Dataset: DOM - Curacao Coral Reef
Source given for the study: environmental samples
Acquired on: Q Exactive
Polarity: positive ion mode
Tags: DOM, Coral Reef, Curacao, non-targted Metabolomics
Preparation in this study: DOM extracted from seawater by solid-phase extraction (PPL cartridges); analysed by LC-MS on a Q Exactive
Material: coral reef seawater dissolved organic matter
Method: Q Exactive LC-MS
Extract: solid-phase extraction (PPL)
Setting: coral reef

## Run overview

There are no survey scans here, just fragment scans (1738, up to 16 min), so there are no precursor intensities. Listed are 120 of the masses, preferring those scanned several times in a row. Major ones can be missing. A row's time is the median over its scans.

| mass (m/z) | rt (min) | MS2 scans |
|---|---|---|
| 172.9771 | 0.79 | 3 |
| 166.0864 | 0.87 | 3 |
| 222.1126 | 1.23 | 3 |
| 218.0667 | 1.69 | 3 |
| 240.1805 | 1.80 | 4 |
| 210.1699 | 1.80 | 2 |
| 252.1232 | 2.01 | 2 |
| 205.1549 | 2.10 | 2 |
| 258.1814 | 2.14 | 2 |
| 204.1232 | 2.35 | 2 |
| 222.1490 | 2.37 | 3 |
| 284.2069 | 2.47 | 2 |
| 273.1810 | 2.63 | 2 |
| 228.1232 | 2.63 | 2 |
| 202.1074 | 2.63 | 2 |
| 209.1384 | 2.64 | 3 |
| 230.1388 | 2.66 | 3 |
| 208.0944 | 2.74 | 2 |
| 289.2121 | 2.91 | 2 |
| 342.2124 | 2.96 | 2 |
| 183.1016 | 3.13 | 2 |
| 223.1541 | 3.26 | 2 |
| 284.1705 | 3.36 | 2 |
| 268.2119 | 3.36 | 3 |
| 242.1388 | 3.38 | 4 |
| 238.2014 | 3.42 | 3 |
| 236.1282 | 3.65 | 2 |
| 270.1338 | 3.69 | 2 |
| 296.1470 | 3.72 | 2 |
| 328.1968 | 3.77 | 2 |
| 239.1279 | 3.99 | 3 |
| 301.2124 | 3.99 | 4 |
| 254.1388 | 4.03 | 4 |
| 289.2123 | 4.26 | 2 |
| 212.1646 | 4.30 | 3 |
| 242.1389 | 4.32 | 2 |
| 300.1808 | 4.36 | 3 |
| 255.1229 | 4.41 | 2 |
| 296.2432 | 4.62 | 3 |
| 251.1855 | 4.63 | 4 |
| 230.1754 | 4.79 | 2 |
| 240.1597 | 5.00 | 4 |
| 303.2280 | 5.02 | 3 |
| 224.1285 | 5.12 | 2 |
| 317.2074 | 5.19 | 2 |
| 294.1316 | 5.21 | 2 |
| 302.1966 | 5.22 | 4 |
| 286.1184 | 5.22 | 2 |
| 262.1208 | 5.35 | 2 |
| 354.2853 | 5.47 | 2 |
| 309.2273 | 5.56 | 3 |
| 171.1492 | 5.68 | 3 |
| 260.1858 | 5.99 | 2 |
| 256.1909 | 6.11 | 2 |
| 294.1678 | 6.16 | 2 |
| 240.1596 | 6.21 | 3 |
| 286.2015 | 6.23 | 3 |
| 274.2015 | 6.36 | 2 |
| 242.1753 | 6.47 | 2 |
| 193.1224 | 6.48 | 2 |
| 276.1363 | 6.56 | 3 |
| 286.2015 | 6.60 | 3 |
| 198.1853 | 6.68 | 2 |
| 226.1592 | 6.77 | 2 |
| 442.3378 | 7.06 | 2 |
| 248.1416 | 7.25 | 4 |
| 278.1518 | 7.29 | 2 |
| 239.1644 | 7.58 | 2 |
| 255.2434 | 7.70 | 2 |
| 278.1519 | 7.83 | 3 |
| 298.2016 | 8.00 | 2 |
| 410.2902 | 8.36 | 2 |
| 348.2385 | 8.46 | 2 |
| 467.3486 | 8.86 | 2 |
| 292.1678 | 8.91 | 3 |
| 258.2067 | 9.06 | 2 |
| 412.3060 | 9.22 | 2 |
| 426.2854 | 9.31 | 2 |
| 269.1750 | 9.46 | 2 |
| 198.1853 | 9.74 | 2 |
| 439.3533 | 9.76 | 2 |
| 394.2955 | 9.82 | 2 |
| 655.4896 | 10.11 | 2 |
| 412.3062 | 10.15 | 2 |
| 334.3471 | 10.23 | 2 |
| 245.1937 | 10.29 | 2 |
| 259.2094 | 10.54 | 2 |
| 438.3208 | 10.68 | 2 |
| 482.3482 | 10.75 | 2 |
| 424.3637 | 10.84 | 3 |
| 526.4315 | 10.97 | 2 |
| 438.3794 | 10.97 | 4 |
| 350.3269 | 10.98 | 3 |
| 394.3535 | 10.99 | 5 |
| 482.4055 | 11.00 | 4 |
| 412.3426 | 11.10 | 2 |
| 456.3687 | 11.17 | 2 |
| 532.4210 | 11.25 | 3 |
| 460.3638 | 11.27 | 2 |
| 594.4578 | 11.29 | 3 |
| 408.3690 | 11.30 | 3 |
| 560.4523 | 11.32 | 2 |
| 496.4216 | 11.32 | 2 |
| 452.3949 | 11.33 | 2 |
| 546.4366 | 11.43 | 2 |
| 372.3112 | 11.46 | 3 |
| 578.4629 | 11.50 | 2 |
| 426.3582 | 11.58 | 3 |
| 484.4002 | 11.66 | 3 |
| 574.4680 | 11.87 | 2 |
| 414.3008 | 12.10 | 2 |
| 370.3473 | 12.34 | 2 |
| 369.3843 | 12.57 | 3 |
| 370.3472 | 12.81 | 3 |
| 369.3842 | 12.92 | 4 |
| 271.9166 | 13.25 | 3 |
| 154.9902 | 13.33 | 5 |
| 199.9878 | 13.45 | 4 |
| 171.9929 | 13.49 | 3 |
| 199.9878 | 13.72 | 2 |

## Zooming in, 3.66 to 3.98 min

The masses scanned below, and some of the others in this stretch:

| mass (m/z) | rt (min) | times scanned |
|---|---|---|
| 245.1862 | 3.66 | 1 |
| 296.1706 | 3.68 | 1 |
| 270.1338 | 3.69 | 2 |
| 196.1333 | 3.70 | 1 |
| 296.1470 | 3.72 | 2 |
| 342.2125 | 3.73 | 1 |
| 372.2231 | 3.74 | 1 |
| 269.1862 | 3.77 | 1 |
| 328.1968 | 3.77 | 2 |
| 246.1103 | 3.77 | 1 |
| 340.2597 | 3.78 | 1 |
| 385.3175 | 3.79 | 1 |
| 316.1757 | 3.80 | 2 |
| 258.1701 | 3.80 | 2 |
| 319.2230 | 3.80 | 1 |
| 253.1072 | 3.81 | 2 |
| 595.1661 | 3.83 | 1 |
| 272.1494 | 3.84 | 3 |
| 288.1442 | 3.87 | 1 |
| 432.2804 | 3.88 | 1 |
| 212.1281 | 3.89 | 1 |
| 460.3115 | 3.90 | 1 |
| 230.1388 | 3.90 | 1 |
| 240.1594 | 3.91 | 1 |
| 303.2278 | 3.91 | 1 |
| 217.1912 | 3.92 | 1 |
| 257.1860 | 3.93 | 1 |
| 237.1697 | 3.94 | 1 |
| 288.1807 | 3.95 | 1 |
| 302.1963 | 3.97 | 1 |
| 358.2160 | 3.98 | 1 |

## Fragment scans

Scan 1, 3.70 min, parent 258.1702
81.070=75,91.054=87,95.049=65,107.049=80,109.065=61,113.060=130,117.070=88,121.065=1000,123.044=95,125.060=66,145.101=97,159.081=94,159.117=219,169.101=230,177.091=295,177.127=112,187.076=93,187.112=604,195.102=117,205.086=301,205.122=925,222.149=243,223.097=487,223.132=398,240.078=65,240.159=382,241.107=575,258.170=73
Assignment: The ion is C13H24NO4+. (p = 0.99).
Assigned peaks:
- 81.070 C6H9+
- 91.054 C7H7+
- 95.049 C6H7O+
- 107.049 C7H7O+
- 109.065 C7H9O+
- 113.060 C6H9O2+
- 117.070 C9H9+
- 121.065 C8H9O+
- 123.044 C7H7O2+
- 125.060 C7H9O2+
- 145.101 C11H13+
- 159.081 C11H11O+
- 159.117 C12H15+
- 169.101 C13H13+
- 177.091 C11H13O2+
- 177.127 C12H17O+
- 187.112 C13H15O+
- 195.102 C11H15O3+
- 205.122 C13H17O2+ (2 H2O + NH3 lost)
- 222.149 C13H20NO2+ (2 H2O lost)
- 223.132 C13H19O3+ (H2O + NH3 lost)
- 240.159 C13H22NO3+ (H2O lost)
- 258.170 C13H24NO4+ (precursor)

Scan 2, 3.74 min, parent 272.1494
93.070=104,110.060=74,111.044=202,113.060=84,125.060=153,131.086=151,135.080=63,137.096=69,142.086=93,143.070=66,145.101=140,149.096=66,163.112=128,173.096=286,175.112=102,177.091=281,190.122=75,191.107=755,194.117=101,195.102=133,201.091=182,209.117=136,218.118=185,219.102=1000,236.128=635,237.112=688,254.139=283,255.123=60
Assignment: The ion is C13H22NO5+. (p = 1.00).
Assigned peaks:
- 93.070 C7H9+
- 110.060 C6H8NO+
- 111.044 C6H7O2+
- 113.060 C6H9O2+
- 125.060 C7H9O2+
- 131.086 C10H11+
- 135.080 C9H11O+
- 137.096 C9H13O+
- 142.086 C7H12NO2+
- 143.070 C7H11O3+
- 145.101 C11H13+
- 149.096 C10H13O+
- 163.112 C11H15O+
- 173.096 C12H13O+
- 175.112 C12H15O+
- 177.091 C11H13O2+
- 190.122 C12H16NO+
- 191.107 C12H15O2+
- 194.117 C11H16NO2+ (C2H6O3 lost)
- 195.102 C11H15O3+ (C2H7NO2 lost)
- 201.091 C13H13O2+
- 209.117 C12H17O3+ (CH5NO2 lost)
- 218.118 C13H16NO2+ (3 H2O lost)
- 219.102 C13H15O3+ (2 H2O + NH3 lost)
- 236.128 C13H18NO3+ (2 H2O lost)
- 237.112 C13H17O4+ (H2O + NH3 lost)
- 254.139 C13H20NO4+ (H2O lost)
- 255.123 C13H19O5+ (NH3 lost)

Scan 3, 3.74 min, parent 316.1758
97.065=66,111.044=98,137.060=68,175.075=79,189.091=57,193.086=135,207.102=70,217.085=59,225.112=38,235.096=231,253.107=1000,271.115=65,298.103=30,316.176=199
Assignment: Ion C15H26NO6+, likely [M+NH4]+ of C15H22O6; structure open. (p = 0.95).
Assigned peaks:
- 97.065 C6H9O+
- 111.044 C6H7O2+
- 137.060 C8H9O2+
- 189.091 C12H13O2+
- 207.102 C12H15O3+
- 217.085 C13H13O3+
- 235.096 C13H15O4+
- 253.107 C13H17O5+
- 316.176 C15H26NO6+ (precursor)

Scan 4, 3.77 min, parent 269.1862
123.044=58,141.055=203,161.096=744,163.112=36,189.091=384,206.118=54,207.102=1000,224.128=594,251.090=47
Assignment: Mass differences fit C2H7N to 224.128. By mass alone: 141.055 C7H9O3+, 123.044 C7H7O2+. Candidate ion formulas, none certain: C14H25N2O3+ 0.11.

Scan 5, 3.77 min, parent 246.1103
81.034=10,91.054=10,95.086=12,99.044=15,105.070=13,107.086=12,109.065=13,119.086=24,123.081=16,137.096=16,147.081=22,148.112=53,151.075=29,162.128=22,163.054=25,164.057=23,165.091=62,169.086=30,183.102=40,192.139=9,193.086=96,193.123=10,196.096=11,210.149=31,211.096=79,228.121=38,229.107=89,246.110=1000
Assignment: Best ion formula, uncertain: C12H17NNaO3+. (p = 0.81).
Chance of each structure for C12H17NO3 [M+Na]+:
- 0.21 N-acetyl homoveratrylamine, COc1ccc(CCNC(C)=O)cc1OC
- 0.14 Bucetin, CCOc1ccc(NC(=O)CC(C)O)cc1
- 0.65 none of these
Assigned peaks:
- 81.034 C5H5O+
- 91.054 C7H7+
- 95.086 C7H11+
- 99.044 C5H7O2+
- 105.070 C8H9+
- 107.086 C8H11+
- 109.065 C7H9O+
- 119.086 C9H11+
- 123.081 C8H11O+
- 137.096 C9H13O+
- 147.081 C10H11O+ (C2H6NNaO2 lost)
- 148.112 C10H14N+ (C2H3NaO3 lost)
- 151.075 C9H11O2+ (C3H6NNaO lost)
- 162.128 C11H16N+ (CHNaO3 lost)
- 165.091 C10H13O2+ (C2H4NNaO lost)
- 169.086 C9H13O3+ (C3H4NNa lost)
- 183.102 C10H15O3+ (C2H2NNa lost)
- 193.086 C11H13O3+ (CH4NNa lost)
- 193.123 C12H17O2+ (NNaO lost)
- 196.096 C10H14NO3+ (C2H3Na lost)
- 229.107 C12H16NNaO2+•
- 246.110 C12H17NNaO3+ (precursor)

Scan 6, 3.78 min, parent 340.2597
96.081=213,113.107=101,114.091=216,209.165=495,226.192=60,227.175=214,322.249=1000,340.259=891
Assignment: The ion is C18H34N3O3+. (p = 0.99). Likely class: Lactams.
Assigned peaks:
- 96.081 C6H10N+
- 113.107 C6H13N2+
- 114.091 C6H12NO+
- 209.165 C12H21N2O+
- 226.192 C12H24N3O+
- 227.175 C12H23N2O2+
- 322.249 C18H32N3O2+ (H2O lost)
- 340.259 C18H34N3O3+ (precursor)

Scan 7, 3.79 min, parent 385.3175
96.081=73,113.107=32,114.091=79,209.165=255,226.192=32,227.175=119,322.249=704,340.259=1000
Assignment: Mass differences fit C2H7N to 340.259. Candidate ion formulas, none certain: C20H41N4O3+ 0.80. Top candidate: [M+H]+ of C20H40N4O3. Assuming C20H41N4O3+: fragment formulas: 340.259 C18H34N3O3+, 322.249 C18H32N3O2+, 227.175 C12H23N2O2+, 209.165 C12H21N2O+, 114.091 C6H12NO+, 96.081 C6H10N+.

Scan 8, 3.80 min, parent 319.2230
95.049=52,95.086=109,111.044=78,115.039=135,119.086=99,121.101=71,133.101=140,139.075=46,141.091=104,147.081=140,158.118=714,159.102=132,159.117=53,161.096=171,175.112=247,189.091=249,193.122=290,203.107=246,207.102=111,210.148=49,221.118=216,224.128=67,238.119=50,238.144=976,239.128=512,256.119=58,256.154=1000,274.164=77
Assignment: Best ion formula, uncertain: C15H31N2O5+. (p = 0.57).
Assigned peaks:
- 95.049 C6H7O+
- 95.086 C7H11+
- 111.044 C6H7O2+
- 115.039 C5H7O3+
- 119.086 C9H11+
- 133.101 C10H13+
- 139.075 C8H11O2+
- 141.091 C8H13O2+
- 147.081 C10H11O+
- 158.118 C8H16NO2+
- 159.102 C8H15O3+
- 159.117 C12H15+
- 161.096 C11H13O+
- 175.112 C12H15O+
- 193.122 C12H17O2+
- 210.148 C12H20NO2+
- 224.128 C12H18NO3+
- 238.144 C13H20NO3+
- 256.154 C13H22NO4+
- 274.164 C13H24NO5+ (C2H7N lost)

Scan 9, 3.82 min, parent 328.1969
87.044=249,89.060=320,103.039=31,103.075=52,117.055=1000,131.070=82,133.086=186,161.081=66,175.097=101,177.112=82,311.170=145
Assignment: Likely COC(=O)COCCOCCOCCOCCOCCO (C13H26O8, [M+NH4]+). (p = 0.72). Likely class: Carboxylic acids and derivatives.
Chance of each structure for C13H26O8 [M+NH4]+:
- 0.72 COC(=O)COCCOCCOCCOCCOCCO
- 0.28 none of these
Assigned peaks:
- 87.044 C4H7O2+
- 89.060 C4H9O2+
- 103.075 C5H11O2+
- 117.055 C5H9O3+
- 131.070 C6H11O3+
- 133.086 C6H13O3+
- 161.081 C7H13O4+
- 175.097 C8H15O4+
- 177.112 C8H17O4+
- 311.170 C13H27O8+ (NH3 lost)

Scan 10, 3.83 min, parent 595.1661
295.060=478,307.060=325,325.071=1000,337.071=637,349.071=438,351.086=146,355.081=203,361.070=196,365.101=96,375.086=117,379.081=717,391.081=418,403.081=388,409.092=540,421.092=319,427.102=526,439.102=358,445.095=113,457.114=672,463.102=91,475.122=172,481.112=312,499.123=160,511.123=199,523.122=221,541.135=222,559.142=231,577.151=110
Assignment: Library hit: Vicenin 2; C27H30O15; [M+H]+; O=c1cc(-c2ccc(O)cc2)oc2c(C3OC(CO)C(O)C(O)C3O)c(O)c(C3OC(CO)C(O)C(O)C3O)c(O)c12. The isomer 5,7-dihydroxy-3-(4-hydroxyphenyl)-6,8-bis[3,4,5-trihydroxy-6-(hydroxymethyl)oxan-2-yl]chromen-4-one (O=c1c(-c2ccc(O)cc2)coc2c(C3OC(CO)C(O)C(O)C3O)c(O)c(C3OC(CO)C(O)C(O)C3O)c(O)c12) fits about as well. Compound class: Flavonoids.
Assigned peaks:
- 295.060 C17H11O5+
- 307.060 C18H11O5+
- 325.071 C18H13O6+
- 337.071 C19H13O6+
- 355.081 C19H15O7+
- 365.101 C21H17O6+
- 427.102 C22H19O9+
- 457.114 C23H21O10+
- 463.102 C25H19O9+
- 481.112 C25H21O10+
- 499.123 C25H23O11+
- 511.123 C26H23O11+
- 523.122 C27H23O11+
- 541.135 C27H25O12+ (3 H2O lost)

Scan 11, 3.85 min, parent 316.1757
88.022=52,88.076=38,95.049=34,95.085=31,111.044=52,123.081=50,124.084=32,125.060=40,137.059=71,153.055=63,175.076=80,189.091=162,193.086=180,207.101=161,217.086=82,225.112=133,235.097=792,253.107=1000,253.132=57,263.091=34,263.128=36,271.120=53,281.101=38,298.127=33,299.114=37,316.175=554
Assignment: Ion C15H26NO6+, likely [M+NH4]+ of C15H22O6; structure open. (p = 0.95).
Assigned peaks:
- 111.044 C6H7O2+
- 123.081 C8H11O+
- 125.060 C7H9O2+
- 137.059 C8H9O2+
- 153.055 C8H9O3+
- 189.091 C12H13O2+
- 207.101 C12H15O3+
- 217.086 C13H13O3+
- 225.112 C12H17O4+ (C3H9NO2 lost)
- 235.097 C13H15O4+
- 253.107 C13H17O5+
- 316.175 C15H26NO6+ (precursor)

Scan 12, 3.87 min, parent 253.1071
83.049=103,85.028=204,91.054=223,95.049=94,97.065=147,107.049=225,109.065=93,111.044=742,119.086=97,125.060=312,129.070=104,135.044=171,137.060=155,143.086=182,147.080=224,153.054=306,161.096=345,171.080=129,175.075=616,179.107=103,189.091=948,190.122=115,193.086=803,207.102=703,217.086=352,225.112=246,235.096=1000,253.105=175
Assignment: The ion is C13H17O5+. (p = 1.00).
Assigned peaks:
- 83.049 C5H7O+
- 85.028 C4H5O2+
- 91.054 C7H7+
- 95.049 C6H7O+
- 97.065 C6H9O+
- 107.049 C7H7O+
- 109.065 C7H9O+
- 111.044 C6H7O2+
- 119.086 C9H11+
- 125.060 C7H9O2+
- 129.070 C10H9+
- 135.044 C8H7O2+
- 137.060 C8H9O2+
- 143.086 C11H11+
- 147.080 C10H11O+
- 153.054 C8H9O3+
- 161.096 C11H13O+ (C2H4O4 lost)
- 171.080 C12H11O+
- 175.075 C11H11O2+ (C2H6O3 lost)
- 179.107 C11H15O2+ (C2H2O3 lost)
- 189.091 C12H13O2+ (CH2O2 + H2O lost)
- 193.086 C11H13O3+ (C2H4O2 lost)
- 207.102 C12H15O3+ (CH2O2 lost)
- 217.086 C13H13O3+ (2 H2O lost)
- 225.112 C12H17O4+ (CO lost)
- 235.096 C13H15O4+ (H2O lost)
- 253.105 C13H17O5+ (precursor)

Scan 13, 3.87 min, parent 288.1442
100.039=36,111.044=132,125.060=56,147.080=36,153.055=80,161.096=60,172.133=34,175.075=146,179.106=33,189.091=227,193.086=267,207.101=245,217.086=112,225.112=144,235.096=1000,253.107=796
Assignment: The ion is C13H22NO6+. (p = 1.00).
Assigned peaks:
- 111.044 C6H7O2+
- 125.060 C7H9O2+
- 153.055 C8H9O3+
- 161.096 C11H13O+
- 175.075 C11H11O2+
- 189.091 C12H13O2+
- 193.086 C11H13O3+
- 207.101 C12H15O3+
- 217.086 C13H13O3+
- 225.112 C12H17O4+ (CH5NO2 lost)
- 235.096 C13H15O4+ (2 H2O + NH3 lost)
- 253.107 C13H17O5+ (H2O + NH3 lost)

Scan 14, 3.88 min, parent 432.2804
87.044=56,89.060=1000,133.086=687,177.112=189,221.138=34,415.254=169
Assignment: Likely Nonaethylene glycol, OCCOCCOCCOCCOCCOCCOCCOCCOCCO (C18H38O10, [M+NH4]+). (p = 0.88).
Chance of each structure for C18H38O10 [M+NH4]+:
- 0.88 Nonaethylene glycol, OCCOCCOCCOCCOCCOCCOCCOCCOCCO
- 0.12 none of these
Assigned peaks:
- 87.044 C4H7O2+
- 89.060 C4H9O2+
- 133.086 C6H13O3+
- 177.112 C8H17O4+
- 415.254 C18H39O10+ (NH3 lost)

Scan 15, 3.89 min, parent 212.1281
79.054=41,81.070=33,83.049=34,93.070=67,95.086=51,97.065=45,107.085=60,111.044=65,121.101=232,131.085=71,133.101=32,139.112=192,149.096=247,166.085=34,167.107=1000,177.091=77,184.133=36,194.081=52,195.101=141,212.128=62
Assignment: The ion is C11H18NO3+. (p = 0.99).
Assigned peaks:
- 79.054 C6H7+
- 93.070 C7H9+
- 95.086 C7H11+
- 97.065 C6H9O+
- 107.085 C8H11+
- 111.044 C6H7O2+
- 131.085 C10H11+
- 139.112 C9H15O+ (C2H3NO2 lost)
- 149.096 C10H13O+ (CH5NO2 lost)
- 167.107 C10H15O2+ (CH3NO lost)
- 177.091 C11H13O2+ (H2O + NH3 lost)
- 195.101 C11H15O3+ (NH3 lost)
- 212.128 C11H18NO3+ (precursor)

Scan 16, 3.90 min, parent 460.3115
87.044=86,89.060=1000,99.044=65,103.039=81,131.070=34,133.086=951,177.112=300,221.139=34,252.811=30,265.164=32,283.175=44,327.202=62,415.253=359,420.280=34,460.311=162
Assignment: [M+NH4]+ of C20H42O10; best candidate, uncertain: PEG-10EO, CCOCCOCCOCCOCCOCCOCCOCCOCCOCCO. (p = 0.54). Likely class: Organooxygen compounds.
Chance of each structure for C20H42O10 [M+NH4]+:
- 0.54 PEG-10EO, CCOCCOCCOCCOCCOCCOCCOCCOCCOCCO
- 0.46 none of these
Assigned peaks:
- 87.044 C4H7O2+
- 89.060 C4H9O2+
- 99.044 C5H7O2+
- 103.039 C4H7O3+
- 133.086 C6H13O3+
- 177.112 C8H17O4+
- 283.175 C12H27O7+
- 327.202 C14H31O8+
- 415.253 C18H39O10+ (C2H7N lost)
- 460.311 C20H46NO10+ (precursor)

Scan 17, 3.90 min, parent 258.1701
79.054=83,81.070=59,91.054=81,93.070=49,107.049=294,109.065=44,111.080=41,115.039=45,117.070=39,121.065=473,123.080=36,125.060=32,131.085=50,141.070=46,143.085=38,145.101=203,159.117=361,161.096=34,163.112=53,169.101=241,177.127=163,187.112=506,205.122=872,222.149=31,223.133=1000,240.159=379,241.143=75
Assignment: The ion is C13H24NO4+. (p = 1.00).
Assigned peaks:
- 79.054 C6H7+
- 81.070 C6H9+
- 91.054 C7H7+
- 93.070 C7H9+
- 107.049 C7H7O+
- 109.065 C7H9O+
- 111.080 C7H11O+
- 115.039 C5H7O3+
- 121.065 C8H9O+
- 131.085 C10H11+
- 141.070 C11H9+
- 145.101 C11H13+
- 159.117 C12H15+
- 163.112 C11H15O+
- 169.101 C13H13+
- 177.127 C12H17O+
- 187.112 C13H15O+
- 205.122 C13H17O2+ (2 H2O + NH3 lost)
- 223.133 C13H19O3+ (H2O + NH3 lost)
- 240.159 C13H22NO3+ (H2O lost)
- 241.143 C13H21O4+ (NH3 lost)

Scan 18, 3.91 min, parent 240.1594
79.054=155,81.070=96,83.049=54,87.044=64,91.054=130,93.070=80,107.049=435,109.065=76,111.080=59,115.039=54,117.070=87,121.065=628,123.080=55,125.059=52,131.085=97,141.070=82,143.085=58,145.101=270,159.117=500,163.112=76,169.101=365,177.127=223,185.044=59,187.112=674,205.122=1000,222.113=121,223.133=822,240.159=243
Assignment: The ion is C13H22NO3+. (p = 0.99).
Assigned peaks:
- 79.054 C6H7+
- 81.070 C6H9+
- 83.049 C5H7O+
- 87.044 C4H7O2+
- 91.054 C7H7+
- 93.070 C7H9+
- 107.049 C7H7O+
- 109.065 C7H9O+
- 111.080 C7H11O+
- 115.039 C5H7O3+
- 117.070 C9H9+
- 121.065 C8H9O+
- 123.080 C8H11O+
- 125.059 C7H9O2+
- 131.085 C10H11+
- 141.070 C11H9+
- 143.085 C11H11+
- 145.101 C11H13+
- 159.117 C12H15+
- 163.112 C11H15O+ (C2H7NO2 lost)
- 169.101 C13H13+
- 177.127 C12H17O+ (CH5NO2 lost)
- 187.112 C13H15O+ (2 H2O + NH3 lost)
- 205.122 C13H17O2+ (H2O + NH3 lost)
- 223.133 C13H19O3+ (NH3 lost)
- 240.159 C13H22NO3+ (precursor)

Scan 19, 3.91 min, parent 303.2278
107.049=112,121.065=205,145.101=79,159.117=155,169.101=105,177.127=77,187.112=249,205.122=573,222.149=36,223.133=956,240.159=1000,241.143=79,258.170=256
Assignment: Mass differences fit C2H7N to 258.170.

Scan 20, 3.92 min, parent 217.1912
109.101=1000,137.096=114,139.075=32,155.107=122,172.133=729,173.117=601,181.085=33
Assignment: Possibly a dimer of the ion at 109.101. Mass differences fit C2H7N to 172.133. By mass alone: 172.133 C9H18NO2+, 109.101 C8H13+.

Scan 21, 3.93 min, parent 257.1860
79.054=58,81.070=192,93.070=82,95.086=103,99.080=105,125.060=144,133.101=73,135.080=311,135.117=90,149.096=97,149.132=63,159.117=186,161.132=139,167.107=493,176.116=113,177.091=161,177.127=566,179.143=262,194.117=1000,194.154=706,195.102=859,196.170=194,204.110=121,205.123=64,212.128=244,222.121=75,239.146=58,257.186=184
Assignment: Best ion formula, uncertain: C13H25N2O3+. (p = 0.54).
Assigned peaks:
- 79.054 C6H7+
- 81.070 C6H9+
- 93.070 C7H9+
- 95.086 C7H11+
- 99.080 C6H11O+
- 125.060 C7H9O2+
- 133.101 C10H13+
- 135.080 C9H11O+
- 135.117 C10H15+
- 149.096 C10H13O+
- 149.132 C11H17+
- 159.117 C12H15+
- 161.132 C12H17+
- 167.107 C10H15O2+ (C3H10N2O lost)
- 177.127 C12H17O+
- 179.143 C12H19O+ (CH6N2O2 lost)
- 194.117 C11H16NO2+
- 194.154 C12H20NO+ (CH5NO2 lost)
- 196.170 C12H22NO+ (CH3NO2 lost)
- 212.128 C11H18NO3+ (C2H7N lost)
- 257.186 C13H25N2O3+ (precursor)

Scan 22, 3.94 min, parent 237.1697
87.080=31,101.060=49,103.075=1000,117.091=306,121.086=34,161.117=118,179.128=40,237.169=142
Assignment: The ion is C11H25O5+. (p = 1.00).
Assigned peaks:
- 101.060 C5H9O2+
- 103.075 C5H11O2+
- 117.091 C6H13O2+
- 161.117 C8H17O3+ (C3H8O2 lost)
- 237.169 C11H25O5+ (precursor)

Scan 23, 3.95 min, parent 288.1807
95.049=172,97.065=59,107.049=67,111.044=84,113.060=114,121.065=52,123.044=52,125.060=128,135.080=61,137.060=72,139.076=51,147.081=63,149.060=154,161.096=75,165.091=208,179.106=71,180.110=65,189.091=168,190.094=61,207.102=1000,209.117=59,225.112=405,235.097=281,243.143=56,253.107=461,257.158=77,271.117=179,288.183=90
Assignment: Best ion formula, uncertain: C14H26NO5+. (p = 0.79).
Assigned peaks:
- 95.049 C6H7O+
- 97.065 C6H9O+
- 107.049 C7H7O+
- 111.044 C6H7O2+
- 113.060 C6H9O2+
- 121.065 C8H9O+
- 123.044 C7H7O2+
- 125.060 C7H9O2+
- 135.080 C9H11O+
- 137.060 C8H9O2+
- 139.076 C8H11O2+
- 147.081 C10H11O+
- 149.060 C9H9O2+
- 161.096 C11H13O+
- 179.106 C11H15O2+
- 189.091 C12H13O2+
- 207.102 C12H15O3+
- 209.117 C12H17O3+
- 225.112 C12H17O4+
- 288.183 C14H26NO5+ (precursor)

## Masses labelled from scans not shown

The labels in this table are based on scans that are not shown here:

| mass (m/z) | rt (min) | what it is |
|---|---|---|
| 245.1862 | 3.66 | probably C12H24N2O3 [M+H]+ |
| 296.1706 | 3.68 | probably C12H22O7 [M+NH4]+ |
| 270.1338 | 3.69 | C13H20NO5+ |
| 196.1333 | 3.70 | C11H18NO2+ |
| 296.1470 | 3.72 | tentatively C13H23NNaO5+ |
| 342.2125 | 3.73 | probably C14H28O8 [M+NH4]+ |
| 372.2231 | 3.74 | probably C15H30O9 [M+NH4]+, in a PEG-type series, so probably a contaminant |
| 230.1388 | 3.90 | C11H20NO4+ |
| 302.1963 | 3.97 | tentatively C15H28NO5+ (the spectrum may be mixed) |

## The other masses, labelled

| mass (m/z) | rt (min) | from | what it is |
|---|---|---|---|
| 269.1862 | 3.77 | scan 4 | not assigned |
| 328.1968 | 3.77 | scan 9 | likely COC(=O)COCCOCCOCCOCCOCCO, C13H26O8 [M+NH4]+, usually a lab contaminant |
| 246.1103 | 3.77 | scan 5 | tentatively C12H17NNaO3+ |
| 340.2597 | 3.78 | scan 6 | C18H34N3O3+ |
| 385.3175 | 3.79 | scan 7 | not assigned |
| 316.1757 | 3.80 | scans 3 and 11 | probably C15H22O6 [M+NH4]+ |
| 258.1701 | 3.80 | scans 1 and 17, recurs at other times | C13H24NO4+ (perhaps background, or a peak's tail) |
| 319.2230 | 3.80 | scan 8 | tentatively C15H31N2O5+ |
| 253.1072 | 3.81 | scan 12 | C13H17O5+ |
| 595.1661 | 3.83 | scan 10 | putatively Vicenin 2 or an isomer, C27H30O15 [M+H]+ |
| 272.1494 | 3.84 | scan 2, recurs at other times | C13H22NO5+ (perhaps background, or a peak's tail) |
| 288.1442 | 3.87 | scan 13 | C13H22NO6+ |
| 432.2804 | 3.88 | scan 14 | likely Nonaethylene glycol, C18H38O10 [M+NH4]+, usually a lab contaminant |
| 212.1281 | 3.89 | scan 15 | C11H18NO3+ |
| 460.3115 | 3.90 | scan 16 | tentatively PEG-10EO, C20H42O10 [M+NH4]+, usually a lab contaminant |
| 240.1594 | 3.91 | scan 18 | C13H22NO3+ |
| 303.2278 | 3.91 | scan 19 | not assigned |
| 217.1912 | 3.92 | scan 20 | not assigned |
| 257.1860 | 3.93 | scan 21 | tentatively C13H25N2O3+ |
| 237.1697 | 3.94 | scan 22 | C11H25O5+ |
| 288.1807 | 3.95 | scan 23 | tentatively C14H26NO5+ |
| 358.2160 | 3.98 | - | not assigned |